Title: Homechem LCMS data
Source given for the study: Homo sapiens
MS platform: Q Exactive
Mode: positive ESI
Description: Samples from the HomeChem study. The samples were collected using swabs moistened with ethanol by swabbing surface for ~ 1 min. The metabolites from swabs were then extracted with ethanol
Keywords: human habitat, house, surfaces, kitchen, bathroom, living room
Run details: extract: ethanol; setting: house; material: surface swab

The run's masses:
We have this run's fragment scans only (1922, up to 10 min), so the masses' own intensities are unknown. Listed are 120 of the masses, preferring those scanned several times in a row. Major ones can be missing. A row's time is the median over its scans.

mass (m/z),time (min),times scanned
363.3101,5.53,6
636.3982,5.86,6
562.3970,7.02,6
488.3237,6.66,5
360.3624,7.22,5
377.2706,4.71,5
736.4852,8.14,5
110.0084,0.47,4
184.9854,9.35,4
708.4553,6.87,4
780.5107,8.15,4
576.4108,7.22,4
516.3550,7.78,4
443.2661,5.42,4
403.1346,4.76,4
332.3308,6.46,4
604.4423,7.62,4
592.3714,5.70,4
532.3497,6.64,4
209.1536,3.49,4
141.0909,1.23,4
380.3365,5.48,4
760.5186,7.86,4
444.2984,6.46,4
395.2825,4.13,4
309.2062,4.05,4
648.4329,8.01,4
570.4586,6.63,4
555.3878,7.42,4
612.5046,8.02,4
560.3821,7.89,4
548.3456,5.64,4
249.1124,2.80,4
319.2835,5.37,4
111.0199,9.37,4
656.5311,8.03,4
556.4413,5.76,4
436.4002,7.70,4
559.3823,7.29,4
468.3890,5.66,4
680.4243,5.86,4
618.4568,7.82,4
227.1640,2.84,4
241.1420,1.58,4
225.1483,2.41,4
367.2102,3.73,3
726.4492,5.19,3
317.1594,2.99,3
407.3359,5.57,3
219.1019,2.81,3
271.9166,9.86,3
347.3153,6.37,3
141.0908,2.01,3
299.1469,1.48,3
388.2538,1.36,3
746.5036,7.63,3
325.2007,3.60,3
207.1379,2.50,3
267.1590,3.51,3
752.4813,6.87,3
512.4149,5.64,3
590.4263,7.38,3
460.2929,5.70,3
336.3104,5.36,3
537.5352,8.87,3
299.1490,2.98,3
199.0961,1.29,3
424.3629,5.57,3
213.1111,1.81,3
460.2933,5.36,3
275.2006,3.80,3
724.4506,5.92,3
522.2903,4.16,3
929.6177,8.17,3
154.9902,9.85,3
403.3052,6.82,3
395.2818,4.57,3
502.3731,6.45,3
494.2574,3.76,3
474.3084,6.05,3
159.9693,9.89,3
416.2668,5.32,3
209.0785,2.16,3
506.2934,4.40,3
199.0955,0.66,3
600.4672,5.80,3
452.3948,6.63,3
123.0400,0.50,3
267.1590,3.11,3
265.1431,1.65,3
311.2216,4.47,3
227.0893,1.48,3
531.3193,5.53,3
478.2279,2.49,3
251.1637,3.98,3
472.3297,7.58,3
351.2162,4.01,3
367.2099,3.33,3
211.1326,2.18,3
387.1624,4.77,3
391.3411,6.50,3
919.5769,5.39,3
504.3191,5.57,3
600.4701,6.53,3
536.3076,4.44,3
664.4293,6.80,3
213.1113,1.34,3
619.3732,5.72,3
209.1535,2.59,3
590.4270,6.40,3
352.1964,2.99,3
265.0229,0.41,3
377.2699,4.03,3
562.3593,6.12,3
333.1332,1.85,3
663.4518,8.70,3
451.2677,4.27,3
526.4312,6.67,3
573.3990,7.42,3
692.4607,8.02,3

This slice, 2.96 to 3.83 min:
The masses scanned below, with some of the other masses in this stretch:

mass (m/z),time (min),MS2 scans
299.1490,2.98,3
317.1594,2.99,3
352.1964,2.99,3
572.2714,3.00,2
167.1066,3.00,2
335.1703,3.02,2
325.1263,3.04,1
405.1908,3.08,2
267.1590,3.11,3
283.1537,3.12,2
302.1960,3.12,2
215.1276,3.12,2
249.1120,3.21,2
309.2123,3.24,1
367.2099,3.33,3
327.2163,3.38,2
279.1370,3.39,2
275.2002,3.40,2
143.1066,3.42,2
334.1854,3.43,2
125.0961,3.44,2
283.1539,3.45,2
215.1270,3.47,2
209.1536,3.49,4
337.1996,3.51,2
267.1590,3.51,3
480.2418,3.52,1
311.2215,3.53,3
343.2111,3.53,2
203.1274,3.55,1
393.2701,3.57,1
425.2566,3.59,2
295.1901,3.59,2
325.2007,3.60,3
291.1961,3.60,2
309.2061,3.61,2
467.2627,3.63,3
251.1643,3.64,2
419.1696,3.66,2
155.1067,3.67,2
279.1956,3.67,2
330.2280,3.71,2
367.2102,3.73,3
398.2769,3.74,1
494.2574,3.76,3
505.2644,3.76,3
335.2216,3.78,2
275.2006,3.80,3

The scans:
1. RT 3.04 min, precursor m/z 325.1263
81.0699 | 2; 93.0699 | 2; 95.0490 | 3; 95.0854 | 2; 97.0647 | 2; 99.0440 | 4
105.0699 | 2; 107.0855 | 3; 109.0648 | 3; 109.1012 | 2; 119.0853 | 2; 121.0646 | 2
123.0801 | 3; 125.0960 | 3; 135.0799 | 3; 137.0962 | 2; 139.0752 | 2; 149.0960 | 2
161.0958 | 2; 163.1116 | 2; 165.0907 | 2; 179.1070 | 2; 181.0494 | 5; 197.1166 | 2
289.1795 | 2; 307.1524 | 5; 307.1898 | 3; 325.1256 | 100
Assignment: C14H22NaO7+; most likely C14H22O7 as [M+Na]+. No structure assigned. This ion alone may not settle the call. Estimated probability 0.87.
Peak formulas, by exact mass:
  325.1256: C14H22NaO7+ (precursor)
  197.1166: C11H17O3+
  181.0494: C9H9O4+
  179.1070: C11H15O2+
  165.0907: C10H13O2+
  163.1116: C11H15O+
  161.0958: C11H13O+
  149.0960: C10H13O+
  139.0752: C8H11O2+
  137.0962: C9H13O+
  135.0799: C9H11O+
  125.0960: C8H13O+
  123.0801: C8H11O+
  121.0646: C8H9O+
  119.0853: C9H11+
  109.1012: C8H13+
  109.0648: C7H9O+
  107.0855: C8H11+
  105.0699: C8H9+
  99.0440: C5H7O2+
  97.0647: C6H9O+
  95.0854: C7H11+
  95.0490: C6H7O+
  93.0699: C7H9+
  81.0699: C6H9+

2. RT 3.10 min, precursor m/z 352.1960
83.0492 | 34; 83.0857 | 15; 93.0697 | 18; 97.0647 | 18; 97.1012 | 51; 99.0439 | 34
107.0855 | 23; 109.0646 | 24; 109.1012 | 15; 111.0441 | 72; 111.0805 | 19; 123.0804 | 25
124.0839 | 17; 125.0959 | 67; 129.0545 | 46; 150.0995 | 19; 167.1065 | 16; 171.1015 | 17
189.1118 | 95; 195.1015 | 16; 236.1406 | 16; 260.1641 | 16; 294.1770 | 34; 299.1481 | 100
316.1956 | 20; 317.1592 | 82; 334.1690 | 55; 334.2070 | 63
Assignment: C15H30NO8+; most likely C15H26O8 as [M+NH4]+. No structure assigned. A better scan would help confirm this. Estimated probability 0.90.
Peak formulas, by exact mass:
  317.1592: C15H25O7+
  299.1481: C15H23O6+
  236.1406: C14H20O3+•
  189.1118: C9H17O4+
  171.1015: C9H15O3+
  167.1065: C10H15O2+
  129.0545: C6H9O3+
  125.0959: C8H13O+
  123.0804: C8H11O+
  111.0805: C7H11O+
  111.0441: C6H7O2+
  109.1012: C8H13+
  109.0646: C7H9O+
  107.0855: C8H11+
  99.0439: C5H7O2+
  97.1012: C7H13+
  97.0647: C6H9O+
  93.0697: C7H9+
  83.0857: C6H11+
  83.0492: C5H7O+

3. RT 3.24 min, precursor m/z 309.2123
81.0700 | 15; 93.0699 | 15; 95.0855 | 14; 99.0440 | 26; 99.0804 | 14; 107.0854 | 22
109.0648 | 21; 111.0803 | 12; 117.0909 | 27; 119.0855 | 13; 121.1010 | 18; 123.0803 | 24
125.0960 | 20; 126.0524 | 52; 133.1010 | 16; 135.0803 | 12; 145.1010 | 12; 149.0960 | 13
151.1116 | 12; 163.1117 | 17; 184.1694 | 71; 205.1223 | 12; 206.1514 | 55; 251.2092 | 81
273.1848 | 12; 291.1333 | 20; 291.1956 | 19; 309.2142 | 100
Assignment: Low-mass fragments fit 109.0648 C7H9O+, 107.0854 C8H11+, 99.0804 C6H11O+, 99.0440 C5H7O2+, 95.0855 C7H11+, 93.0699 C7H9+, 81.0700 C6H9+.

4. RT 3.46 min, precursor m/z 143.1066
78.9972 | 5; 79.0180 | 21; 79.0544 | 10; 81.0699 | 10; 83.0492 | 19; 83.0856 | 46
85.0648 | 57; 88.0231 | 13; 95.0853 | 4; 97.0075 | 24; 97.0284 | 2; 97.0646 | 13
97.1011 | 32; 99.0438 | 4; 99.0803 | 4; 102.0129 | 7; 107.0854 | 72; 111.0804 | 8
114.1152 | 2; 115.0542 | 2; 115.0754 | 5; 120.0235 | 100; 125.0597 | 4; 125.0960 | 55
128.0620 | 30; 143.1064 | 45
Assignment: C8H15O2+; most likely C8H14O2 as [M+H]+. No structure assigned. Estimated probability 0.74.
Peak formulas, by exact mass:
  143.1064: C8H15O2+ (precursor)
  125.0960: C8H13O+
  115.0754: C6H11O2+
  111.0804: C7H11O+
  107.0854: C8H11+
  97.1011: C7H13+
  97.0646: C6H9O+
  85.0648: C5H9O+
  83.0856: C6H11+
  83.0492: C5H7O+
  81.0699: C6H9+
  79.0544: C6H7+

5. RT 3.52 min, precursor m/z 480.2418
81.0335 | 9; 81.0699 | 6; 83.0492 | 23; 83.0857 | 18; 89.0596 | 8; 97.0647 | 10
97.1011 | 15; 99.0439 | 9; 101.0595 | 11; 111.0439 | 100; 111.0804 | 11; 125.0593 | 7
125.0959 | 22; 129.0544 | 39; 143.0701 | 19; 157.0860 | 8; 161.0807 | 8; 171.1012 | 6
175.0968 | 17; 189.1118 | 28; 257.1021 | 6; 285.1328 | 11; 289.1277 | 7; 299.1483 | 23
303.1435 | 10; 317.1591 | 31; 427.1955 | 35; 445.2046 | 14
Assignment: Losses from the precursor: H2O + NH3 to 445.2046. Low-mass fragments fit 161.0807 C7H13O4+, 157.0860 C8H13O3+, 143.0701 C7H11O3+, 129.0544 C6H9O3+, 125.0959 C8H13O+, 111.0804 C7H11O+, 111.0439 C6H7O2+, 101.0595 C5H9O2+, 99.0439 C5H7O2+, 97.1011 C7H13+, 97.0647 C6H9O+, 89.0596 C4H9O2+, 83.0857 C6H11+, 83.0492 C5H7O+, 81.0699 C6H9+, 81.0335 C5H5O+. Ranked ion formulas (unconfirmed): C21H38NO11+ 0.28.

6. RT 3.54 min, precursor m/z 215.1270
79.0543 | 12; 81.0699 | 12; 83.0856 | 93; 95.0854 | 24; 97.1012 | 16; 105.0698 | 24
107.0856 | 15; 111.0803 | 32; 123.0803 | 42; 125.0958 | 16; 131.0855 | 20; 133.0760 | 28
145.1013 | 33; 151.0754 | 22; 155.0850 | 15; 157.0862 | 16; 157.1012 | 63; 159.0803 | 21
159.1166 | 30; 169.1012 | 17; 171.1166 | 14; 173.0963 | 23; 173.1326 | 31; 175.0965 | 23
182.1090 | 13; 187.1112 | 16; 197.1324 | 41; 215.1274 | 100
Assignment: C11H19O4+; most likely C11H18O4 as [M+H]+. No structure assigned. A better scan would help confirm this. Estimated probability 0.85.
Peak formulas, by exact mass:
  215.1274: C11H19O4+ (precursor)
  175.0965: C8H15O4+
  157.0862: C8H13O3+
  151.0754: C9H11O2+
  131.0855: C10H11+
  125.0958: C8H13O+
  123.0803: C8H11O+
  111.0803: C7H11O+
  107.0856: C8H11+
  105.0698: C8H9+
  97.1012: C7H13+
  95.0854: C7H11+
  83.0856: C6H11+
  81.0699: C6H9+
  79.0543: C6H7+

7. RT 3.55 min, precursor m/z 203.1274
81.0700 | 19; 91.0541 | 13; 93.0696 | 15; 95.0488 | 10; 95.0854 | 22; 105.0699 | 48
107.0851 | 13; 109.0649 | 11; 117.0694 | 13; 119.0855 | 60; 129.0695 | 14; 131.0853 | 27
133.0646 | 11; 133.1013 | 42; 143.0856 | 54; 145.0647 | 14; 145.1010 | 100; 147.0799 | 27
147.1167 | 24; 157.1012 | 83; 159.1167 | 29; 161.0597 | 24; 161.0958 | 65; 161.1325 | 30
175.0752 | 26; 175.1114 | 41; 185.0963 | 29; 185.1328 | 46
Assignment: The ion is C10H19O4+. This ion alone may not settle the call.

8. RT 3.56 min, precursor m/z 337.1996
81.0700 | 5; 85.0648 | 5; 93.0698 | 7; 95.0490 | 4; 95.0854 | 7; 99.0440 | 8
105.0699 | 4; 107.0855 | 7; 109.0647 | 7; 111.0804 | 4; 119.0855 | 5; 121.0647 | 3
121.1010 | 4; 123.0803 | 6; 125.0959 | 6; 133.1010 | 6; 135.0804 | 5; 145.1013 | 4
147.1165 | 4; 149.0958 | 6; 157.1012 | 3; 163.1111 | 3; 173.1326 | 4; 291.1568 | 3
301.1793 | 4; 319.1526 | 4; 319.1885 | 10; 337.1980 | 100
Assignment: Losses from the precursor: H2O to 319.1885, 2 H2O to 301.1793, C2H6O to 291.1568. Low-mass fragments fit 173.1326 C13H17+, 157.1012 C12H13+, 149.0958 C10H13O+, 147.1165 C11H15+, 145.1013 C11H13+, 135.0804 C9H11O+, 133.1010 C10H13+, 125.0959 C8H13O+, 123.0803 C8H11O+, 121.1010 C9H13+, 121.0647 C8H9O+, 119.0855 C9H11+, 111.0804 C7H11O+, 109.0647 C7H9O+, 107.0855 C8H11+, 105.0699 C8H9+, 99.0440 C5H7O2+, 95.0854 C7H11+, 95.0490 C6H7O+, 93.0698 C7H9+, 85.0648 C5H9O+, 81.0700 C6H9+.

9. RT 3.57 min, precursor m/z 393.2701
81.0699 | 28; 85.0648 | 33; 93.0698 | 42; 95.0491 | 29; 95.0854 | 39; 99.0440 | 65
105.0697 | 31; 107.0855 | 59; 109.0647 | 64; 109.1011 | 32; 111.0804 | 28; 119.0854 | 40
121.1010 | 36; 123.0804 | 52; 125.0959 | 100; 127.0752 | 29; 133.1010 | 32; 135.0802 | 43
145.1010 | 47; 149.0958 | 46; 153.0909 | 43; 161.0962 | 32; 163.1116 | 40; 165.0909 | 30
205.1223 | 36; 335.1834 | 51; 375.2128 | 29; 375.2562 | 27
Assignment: Low-mass fragments fit 163.1116 C11H15O+, 149.0958 C10H13O+, 145.1010 C11H13+, 135.0802 C9H11O+, 133.1010 C10H13+, 127.0752 C7H11O2+, 125.0959 C8H13O+, 123.0804 C8H11O+, 121.1010 C9H13+, 119.0854 C9H11+, 111.0804 C7H11O+, 109.1011 C8H13+, 109.0647 C7H9O+, 107.0855 C8H11+, 105.0697 C8H9+, 99.0440 C5H7O2+, 95.0854 C7H11+, 95.0491 C6H7O+, 93.0698 C7H9+, 85.0648 C5H9O+, 81.0699 C6H9+.

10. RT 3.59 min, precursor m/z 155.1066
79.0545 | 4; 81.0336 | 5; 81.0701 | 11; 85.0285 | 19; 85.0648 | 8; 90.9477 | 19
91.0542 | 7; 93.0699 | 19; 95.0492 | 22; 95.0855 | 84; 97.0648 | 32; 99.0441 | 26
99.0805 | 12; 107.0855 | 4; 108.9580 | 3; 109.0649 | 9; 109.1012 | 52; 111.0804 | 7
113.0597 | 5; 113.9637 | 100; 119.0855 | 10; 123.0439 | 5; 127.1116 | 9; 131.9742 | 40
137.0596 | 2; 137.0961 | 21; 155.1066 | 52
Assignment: C9H15O2+; most likely C9H14O2 as [M+H]+. No structure assigned. Estimated probability 0.85.
Structure candidates for C9H14O2 [M+H]+, most likely first:
  4-Oxo-2-nonenal, CCCCCC(=O)C=CC=O 8%
  5-pentyl-3H-furan-2-one, CCCCCC1=CCC(=O)O1 8%
  2-propan-2-ylcyclohexane-1,4-dione, CC(C)C1CC(=O)CCC1=O 3%
  none of these 81%
Peak formulas, by exact mass:
  155.1066: C9H15O2+ (precursor)
  137.0961: C9H13O+
  127.1116: C8H15O+
  119.0855: C9H11+
  113.0597: C6H9O2+
  111.0804: C7H11O+
  109.1012: C8H13+
  109.0649: C7H9O+
  99.0805: C6H11O+
  99.0441: C5H7O2+
  97.0648: C6H9O+
  95.0855: C7H11+
  95.0492: C6H7O+
  93.0699: C7H9+
  91.0542: C7H7+
  85.0648: C5H9O+
  85.0285: C4H5O2+
  81.0701: C6H9+
  81.0336: C5H5O+

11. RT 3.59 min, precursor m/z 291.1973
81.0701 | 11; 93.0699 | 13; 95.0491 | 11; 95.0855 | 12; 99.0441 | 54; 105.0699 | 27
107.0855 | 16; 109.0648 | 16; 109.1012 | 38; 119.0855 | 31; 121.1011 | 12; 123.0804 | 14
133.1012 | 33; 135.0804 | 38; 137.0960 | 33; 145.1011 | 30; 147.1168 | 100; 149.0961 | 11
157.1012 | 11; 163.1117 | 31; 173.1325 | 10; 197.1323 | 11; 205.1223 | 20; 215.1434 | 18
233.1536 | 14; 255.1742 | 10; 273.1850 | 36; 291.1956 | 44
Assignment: Low-mass fragments fit 173.1325 C13H17+, 163.1117 C11H15O+, 157.1012 C12H13+, 149.0961 C10H13O+, 147.1168 C11H15+, 145.1011 C11H13+, 137.0960 C9H13O+, 135.0804 C9H11O+, 133.1012 C10H13+, 123.0804 C8H11O+, 121.1011 C9H13+, 119.0855 C9H11+, 109.1012 C8H13+, 109.0648 C7H9O+, 107.0855 C8H11+, 105.0699 C8H9+, 99.0441 C5H7O2+, 95.0855 C7H11+, 95.0491 C6H7O+, 93.0699 C7H9+, 81.0701 C6H9+.

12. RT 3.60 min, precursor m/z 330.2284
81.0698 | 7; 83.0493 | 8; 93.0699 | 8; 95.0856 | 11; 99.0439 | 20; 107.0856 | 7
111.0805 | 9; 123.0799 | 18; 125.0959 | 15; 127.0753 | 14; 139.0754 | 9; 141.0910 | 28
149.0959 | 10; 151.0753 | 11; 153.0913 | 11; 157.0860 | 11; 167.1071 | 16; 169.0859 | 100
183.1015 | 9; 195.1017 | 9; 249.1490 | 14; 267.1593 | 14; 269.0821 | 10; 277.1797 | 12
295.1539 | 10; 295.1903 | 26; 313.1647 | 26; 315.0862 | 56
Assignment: C17H32NO5+; most likely C17H28O5 as [M+NH4]+. No structure assigned. Estimated probability 0.76.
Peak formulas, by exact mass:
  295.1903: C17H27O4+
  277.1797: C17H25O3+
  267.1593: C15H23O4+
  249.1490: C15H21O3+
  183.1015: C10H15O3+
  169.0859: C9H13O3+
  167.1071: C10H15O2+
  157.0860: C8H13O3+
  153.0913: C9H13O2+
  151.0753: C9H11O2+
  149.0959: C10H13O+
  141.0910: C8H13O2+
  139.0754: C8H11O2+
  127.0753: C7H11O2+
  125.0959: C8H13O+
  123.0799: C8H11O+
  111.0805: C7H11O+
  107.0856: C8H11+
  99.0439: C5H7O2+
  95.0856: C7H11+
  93.0699: C7H9+
  83.0493: C5H7O+
  81.0698: C6H9+

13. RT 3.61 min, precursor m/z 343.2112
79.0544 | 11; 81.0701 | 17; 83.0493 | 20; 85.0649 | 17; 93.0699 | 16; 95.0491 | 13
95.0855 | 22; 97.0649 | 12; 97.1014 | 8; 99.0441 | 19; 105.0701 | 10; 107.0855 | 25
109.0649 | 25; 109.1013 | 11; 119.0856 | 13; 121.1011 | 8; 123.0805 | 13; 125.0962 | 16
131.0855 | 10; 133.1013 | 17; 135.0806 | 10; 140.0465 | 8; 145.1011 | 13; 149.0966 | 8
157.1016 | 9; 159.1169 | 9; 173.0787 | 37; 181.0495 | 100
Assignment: Tentative composition C18H31O6+. Estimated probability 0.81.
Peak formulas, by exact mass:
  181.0495: C9H9O4+
  159.1169: C12H15+
  157.1016: C12H13+
  149.0966: C10H13O+
  145.1011: C11H13+
  135.0806: C9H11O+
  133.1013: C10H13+
  131.0855: C10H11+
  125.0962: C8H13O+
  123.0805: C8H11O+
  121.1011: C9H13+
  119.0856: C9H11+
  109.1013: C8H13+
  109.0649: C7H9O+
  107.0855: C8H11+
  105.0701: C8H9+
  99.0441: C5H7O2+
  97.1014: C7H13+
  97.0649: C6H9O+
  95.0855: C7H11+
  95.0491: C6H7O+
  93.0699: C7H9+
  85.0649: C5H9O+
  83.0493: C5H7O+
  81.0701: C6H9+
  79.0544: C6H7+

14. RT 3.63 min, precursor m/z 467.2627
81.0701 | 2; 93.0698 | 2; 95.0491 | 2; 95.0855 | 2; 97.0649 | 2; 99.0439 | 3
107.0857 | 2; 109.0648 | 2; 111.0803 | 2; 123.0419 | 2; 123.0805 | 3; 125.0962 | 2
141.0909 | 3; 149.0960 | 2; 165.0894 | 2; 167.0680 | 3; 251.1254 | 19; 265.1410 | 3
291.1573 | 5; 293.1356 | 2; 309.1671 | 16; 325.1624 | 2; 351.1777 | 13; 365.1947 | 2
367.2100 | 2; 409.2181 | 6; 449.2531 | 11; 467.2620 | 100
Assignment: C23H40NaO8+; most likely C23H40O8 as [M+Na]+. No structure assigned. A better scan would help confirm this. Estimated probability 0.72.
Peak formulas, by exact mass:
  467.2620: C23H40NaO8+ (precursor)
  409.2181: C20H34NaO7+
  351.1777: C17H28NaO6+
  325.1624: C15H26NaO6+
  309.1671: C15H26NaO5+
  293.1356: C14H22NaO5+
  291.1573: C15H24NaO4+
  265.1410: C13H22NaO4+
  251.1254: C12H20NaO4+
  167.0680: C7H12NaO3+
  165.0894: C8H14NaO2+
  149.0960: C10H13O+
  141.0909: C8H13O2+
  125.0962: C8H13O+
  123.0805: C8H11O+
  123.0419: C5H8NaO2+
  111.0803: C7H11O+
  109.0648: C7H9O+
  107.0857: C8H11+
  99.0439: C5H7O2+
  97.0649: C6H9O+
  95.0855: C7H11+
  95.0491: C6H7O+
  93.0698: C7H9+
  81.0701: C6H9+

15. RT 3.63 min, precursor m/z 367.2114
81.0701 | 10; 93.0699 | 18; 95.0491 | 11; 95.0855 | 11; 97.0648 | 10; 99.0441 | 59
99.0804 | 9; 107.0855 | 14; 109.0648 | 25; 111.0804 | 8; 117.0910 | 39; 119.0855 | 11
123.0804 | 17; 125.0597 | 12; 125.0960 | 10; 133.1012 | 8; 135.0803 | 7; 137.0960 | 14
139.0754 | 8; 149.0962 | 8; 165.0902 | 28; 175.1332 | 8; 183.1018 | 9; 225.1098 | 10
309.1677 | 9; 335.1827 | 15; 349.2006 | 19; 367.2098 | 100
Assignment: The ion is C20H31O6+. A better scan would help confirm this. Estimated probability 0.91.
Peak formulas, by exact mass:
  367.2098: C20H31O6+ (precursor)
  349.2006: C20H29O5+
  183.1018: C10H15O3+
  175.1332: C9H19O3+
  165.0902: C10H13O2+
  149.0962: C10H13O+
  139.0754: C8H11O2+
  137.0960: C9H13O+
  135.0803: C9H11O+
  133.1012: C10H13+
  125.0960: C8H13O+
  125.0597: C7H9O2+
  123.0804: C8H11O+
  119.0855: C9H11+
  117.0910: C6H13O2+
  111.0804: C7H11O+
  109.0648: C7H9O+
  107.0855: C8H11+
  99.0804: C6H11O+
  99.0441: C5H7O2+
  97.0648: C6H9O+
  95.0855: C7H11+
  95.0491: C6H7O+
  93.0699: C7H9+
  81.0701: C6H9+

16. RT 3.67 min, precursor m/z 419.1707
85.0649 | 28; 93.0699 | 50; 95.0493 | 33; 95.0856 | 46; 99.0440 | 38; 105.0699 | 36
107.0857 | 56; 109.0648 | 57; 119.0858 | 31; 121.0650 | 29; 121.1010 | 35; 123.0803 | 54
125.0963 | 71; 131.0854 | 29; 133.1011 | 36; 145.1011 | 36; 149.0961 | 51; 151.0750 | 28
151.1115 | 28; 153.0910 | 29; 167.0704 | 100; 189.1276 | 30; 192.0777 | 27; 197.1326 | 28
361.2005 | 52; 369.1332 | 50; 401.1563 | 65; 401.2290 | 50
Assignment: Likely syringaresinol, COc1cc(C2OCC3C(c4cc(OC)c(O)c(OC)c4)OCC23)cc(OC)c1O or a close isomer (C22H26O8, [M+H]+). Estimated probability 0.82.
Structure candidates for C22H26O8 [M+H]+, most likely first:
  syringaresinol, COc1cc(C2OCC3C(c4cc(OC)c(O)c(OC)c4)OCC23)cc(OC)c1O 25%
  none of these 75%
Peak formulas, by exact mass:
  369.1332: C21H21O6+
  197.1326: C15H17+
  192.0777: C11H12O3+•
  189.1276: C13H17O+
  167.0704: C9H11O3+
  153.0910: C9H13O2+
  151.1115: C10H15O+
  151.0750: C9H11O2+
  149.0961: C10H13O+
  145.1011: C11H13+
  133.1011: C10H13+
  131.0854: C10H11+
  125.0963: C8H13O+
  123.0803: C8H11O+
  121.1010: C9H13+
  121.0650: C8H9O+
  119.0858: C9H11+
  109.0648: C7H9O+
  107.0857: C8H11+
  105.0699: C8H9+
  99.0440: C5H7O2+
  95.0856: C7H11+
  95.0493: C6H7O+
  93.0699: C7H9+
  85.0649: C5H9O+

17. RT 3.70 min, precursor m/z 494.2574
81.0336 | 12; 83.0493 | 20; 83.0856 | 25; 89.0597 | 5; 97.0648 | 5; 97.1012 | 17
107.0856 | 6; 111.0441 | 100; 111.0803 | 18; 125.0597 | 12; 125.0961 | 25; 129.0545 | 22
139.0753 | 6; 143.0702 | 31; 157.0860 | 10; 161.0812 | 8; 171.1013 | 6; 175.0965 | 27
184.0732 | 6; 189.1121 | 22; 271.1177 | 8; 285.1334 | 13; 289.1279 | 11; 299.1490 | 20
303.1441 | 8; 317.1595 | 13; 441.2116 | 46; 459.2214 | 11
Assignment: Tentative composition C22H40NO11+. Estimated probability 0.56.
Peak formulas, by exact mass:
  459.2214: C22H35O10+
  441.2116: C22H33O9+
  317.1595: C15H25O7+
  303.1441: C14H23O7+
  299.1490: C15H23O6+
  289.1279: C13H21O7+
  285.1334: C14H21O6+
  271.1177: C13H19O6+
  189.1121: C9H17O4+
  175.0965: C8H15O4+
  171.1013: C9H15O3+
  161.0812: C7H13O4+
  157.0860: C8H13O3+
  143.0702: C7H11O3+
  139.0753: C8H11O2+
  129.0545: C6H9O3+
  125.0961: C8H13O+
  125.0597: C7H9O2+
  111.0803: C7H11O+
  111.0441: C6H7O2+
  107.0856: C8H11+
  97.1012: C7H13+
  97.0648: C6H9O+
  89.0597: C4H9O2+
  83.0856: C6H11+
  83.0493: C5H7O+
  81.0336: C5H5O+

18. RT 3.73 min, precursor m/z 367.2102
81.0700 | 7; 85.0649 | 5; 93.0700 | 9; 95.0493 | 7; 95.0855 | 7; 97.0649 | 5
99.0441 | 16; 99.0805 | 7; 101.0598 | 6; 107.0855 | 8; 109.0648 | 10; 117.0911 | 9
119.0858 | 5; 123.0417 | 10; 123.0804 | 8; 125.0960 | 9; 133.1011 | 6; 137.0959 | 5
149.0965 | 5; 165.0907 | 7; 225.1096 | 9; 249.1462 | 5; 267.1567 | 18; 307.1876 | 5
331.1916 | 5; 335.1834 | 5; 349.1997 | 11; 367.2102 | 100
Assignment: Tentative composition C20H31O6+. A better scan would help confirm this. Estimated probability 0.84.
Peak formulas, by exact mass:
  367.2102: C20H31O6+ (precursor)
  349.1997: C20H29O5+
  331.1916: C20H27O4+
  165.0907: C10H13O2+
  149.0965: C10H13O+
  137.0959: C9H13O+
  133.1011: C10H13+
  125.0960: C8H13O+
  123.0804: C8H11O+
  119.0858: C9H11+
  117.0911: C6H13O2+
  109.0648: C7H9O+
  107.0855: C8H11+
  101.0598: C5H9O2+
  99.0805: C6H11O+
  99.0441: C5H7O2+
  97.0649: C6H9O+
  95.0855: C7H11+
  95.0493: C6H7O+
  93.0700: C7H9+
  85.0649: C5H9O+
  81.0700: C6H9+

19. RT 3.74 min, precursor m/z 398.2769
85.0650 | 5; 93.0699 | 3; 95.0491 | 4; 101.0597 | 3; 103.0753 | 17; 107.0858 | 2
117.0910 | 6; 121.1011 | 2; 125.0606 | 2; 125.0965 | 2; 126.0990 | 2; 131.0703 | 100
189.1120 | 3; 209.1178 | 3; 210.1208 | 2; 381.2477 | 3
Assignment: C18H40NO8+; most likely C18H36O8 as [M+NH4]+. No structure assigned. Estimated probability 0.87.
Peak formulas, by exact mass:
  131.0703: C6H11O3+
  117.0910: C6H13O2+
  103.0753: C5H11O2+
  85.0650: C5H9O+

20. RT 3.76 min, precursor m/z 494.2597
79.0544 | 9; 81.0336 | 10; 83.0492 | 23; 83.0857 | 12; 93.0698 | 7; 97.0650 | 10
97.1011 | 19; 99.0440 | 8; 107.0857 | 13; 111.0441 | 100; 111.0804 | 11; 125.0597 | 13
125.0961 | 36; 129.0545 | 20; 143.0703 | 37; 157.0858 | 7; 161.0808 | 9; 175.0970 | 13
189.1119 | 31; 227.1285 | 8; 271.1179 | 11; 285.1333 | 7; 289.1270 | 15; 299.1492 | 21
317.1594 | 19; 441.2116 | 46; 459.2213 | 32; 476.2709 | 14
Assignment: Tentative composition C22H40NO11+. Estimated probability 0.56.
Peak formulas, by exact mass:
  459.2213: C22H35O10+
  441.2116: C22H33O9+
  317.1594: C15H25O7+
  299.1492: C15H23O6+
  289.1270: C13H21O7+
  285.1333: C14H21O6+
  271.1179: C13H19O6+
  227.1285: C12H19O4+
  189.1119: C9H17O4+
  175.0970: C8H15O4+
  161.0808: C7H13O4+
  157.0858: C8H13O3+
  143.0703: C7H11O3+
  129.0545: C6H9O3+
  125.0961: C8H13O+
  125.0597: C7H9O2+
  111.0804: C7H11O+
  111.0441: C6H7O2+
  107.0857: C8H11+
  99.0440: C5H7O2+
  97.1011: C7H13+
  97.0650: C6H9O+
  93.0698: C7H9+
  83.0857: C6H11+
  83.0492: C5H7O+
  81.0336: C5H5O+
  79.0544: C6H7+

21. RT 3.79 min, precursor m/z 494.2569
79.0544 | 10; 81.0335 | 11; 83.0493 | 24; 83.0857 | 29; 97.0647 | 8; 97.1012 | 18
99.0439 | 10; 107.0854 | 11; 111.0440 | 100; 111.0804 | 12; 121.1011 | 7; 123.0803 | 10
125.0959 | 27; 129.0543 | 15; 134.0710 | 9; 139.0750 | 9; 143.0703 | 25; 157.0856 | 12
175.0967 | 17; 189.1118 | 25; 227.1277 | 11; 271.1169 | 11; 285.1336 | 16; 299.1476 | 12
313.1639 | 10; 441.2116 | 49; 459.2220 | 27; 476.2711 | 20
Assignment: Tentative composition C22H40NO11+. Estimated probability 0.56.
Peak formulas, by exact mass:
  459.2220: C22H35O10+
  441.2116: C22H33O9+
  313.1639: C16H25O6+
  299.1476: C15H23O6+
  285.1336: C14H21O6+
  271.1169: C13H19O6+
  227.1277: C12H19O4+
  189.1118: C9H17O4+
  175.0967: C8H15O4+
  157.0856: C8H13O3+
  143.0703: C7H11O3+
  139.0750: C8H11O2+
  129.0543: C6H9O3+
  125.0959: C8H13O+
  123.0803: C8H11O+
  121.1011: C9H13+
  111.0804: C7H11O+
  111.0440: C6H7O2+
  107.0854: C8H11+
  99.0439: C5H7O2+
  97.1012: C7H13+
  97.0647: C6H9O+
  83.0857: C6H11+
  83.0493: C5H7O+
  81.0335: C5H5O+
  79.0544: C6H7+

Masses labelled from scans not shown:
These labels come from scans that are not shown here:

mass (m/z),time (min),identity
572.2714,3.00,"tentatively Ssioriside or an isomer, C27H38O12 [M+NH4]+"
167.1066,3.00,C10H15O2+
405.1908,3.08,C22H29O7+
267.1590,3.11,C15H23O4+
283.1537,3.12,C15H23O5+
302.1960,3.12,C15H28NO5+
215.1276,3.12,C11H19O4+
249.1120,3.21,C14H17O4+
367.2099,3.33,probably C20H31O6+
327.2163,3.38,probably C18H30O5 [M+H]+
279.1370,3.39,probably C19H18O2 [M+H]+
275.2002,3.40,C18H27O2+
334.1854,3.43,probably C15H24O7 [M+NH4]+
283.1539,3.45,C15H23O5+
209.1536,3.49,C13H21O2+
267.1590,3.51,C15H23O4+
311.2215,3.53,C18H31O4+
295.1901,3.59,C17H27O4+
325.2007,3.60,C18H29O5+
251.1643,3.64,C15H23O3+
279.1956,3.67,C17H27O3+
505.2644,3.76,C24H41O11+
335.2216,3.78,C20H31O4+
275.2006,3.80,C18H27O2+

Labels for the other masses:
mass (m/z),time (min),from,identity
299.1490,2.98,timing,probably [M+H-2H2O]+ of the molecule that gives 352.1964 (C15H26O8)
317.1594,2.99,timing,probably [M+H-H2O]+ of the molecule that gives 352.1964 (C15H26O8)
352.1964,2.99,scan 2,probably C15H26O8 [M+NH4]+
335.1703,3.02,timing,probably [M+H]+ of the molecule that gives 352.1964 (C15H26O8)
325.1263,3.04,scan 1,probably C14H22O7 [M+Na]+
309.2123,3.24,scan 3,unknown
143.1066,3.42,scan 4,probably C8H14O2 [M+H]+
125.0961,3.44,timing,probably [M+H-H2O]+ of the molecule that gives 143.1066 (C8H14O2)
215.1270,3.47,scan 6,probably C11H18O4 [M+H]+
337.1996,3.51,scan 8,unknown
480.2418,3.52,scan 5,unknown
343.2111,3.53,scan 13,tentatively C18H31O6+
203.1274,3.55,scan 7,probably C10H19O4+
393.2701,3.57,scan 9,unknown
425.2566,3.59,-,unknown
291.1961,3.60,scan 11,unknown
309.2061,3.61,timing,probably [2M+H]+ of the molecule that gives 155.1067 (C9H14O2)
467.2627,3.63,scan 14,probably C23H40O8 [M+Na]+
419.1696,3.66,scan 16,"likely syringaresinol or an isomer, C22H26O8 [M+H]+"
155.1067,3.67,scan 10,probably C9H14O2 [M+H]+
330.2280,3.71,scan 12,probably C17H28O5 [M+NH4]+
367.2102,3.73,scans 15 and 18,probably C20H31O6+
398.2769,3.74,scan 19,probably C18H36O8 [M+NH4]+
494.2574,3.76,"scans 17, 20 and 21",tentatively C22H40NO11+

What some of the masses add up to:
- At 2.99 min, 4 masses probably come from one molecule, C15H26O8: 352.1964 [M+NH4]+, 335.1703 [M+H]+, 317.1594 [M+H-H2O]+ and 299.1490 [M+H-2H2O]+.
- At 3.42 min, 2 masses probably come from one molecule, C8H14O2: 143.1066 [M+H]+ and 125.0961 [M+H-H2O]+.
- At 3.67 min, 2 masses probably come from one molecule, C9H14O2: 155.1067 [M+H]+ and 309.2061 [2M+H]+.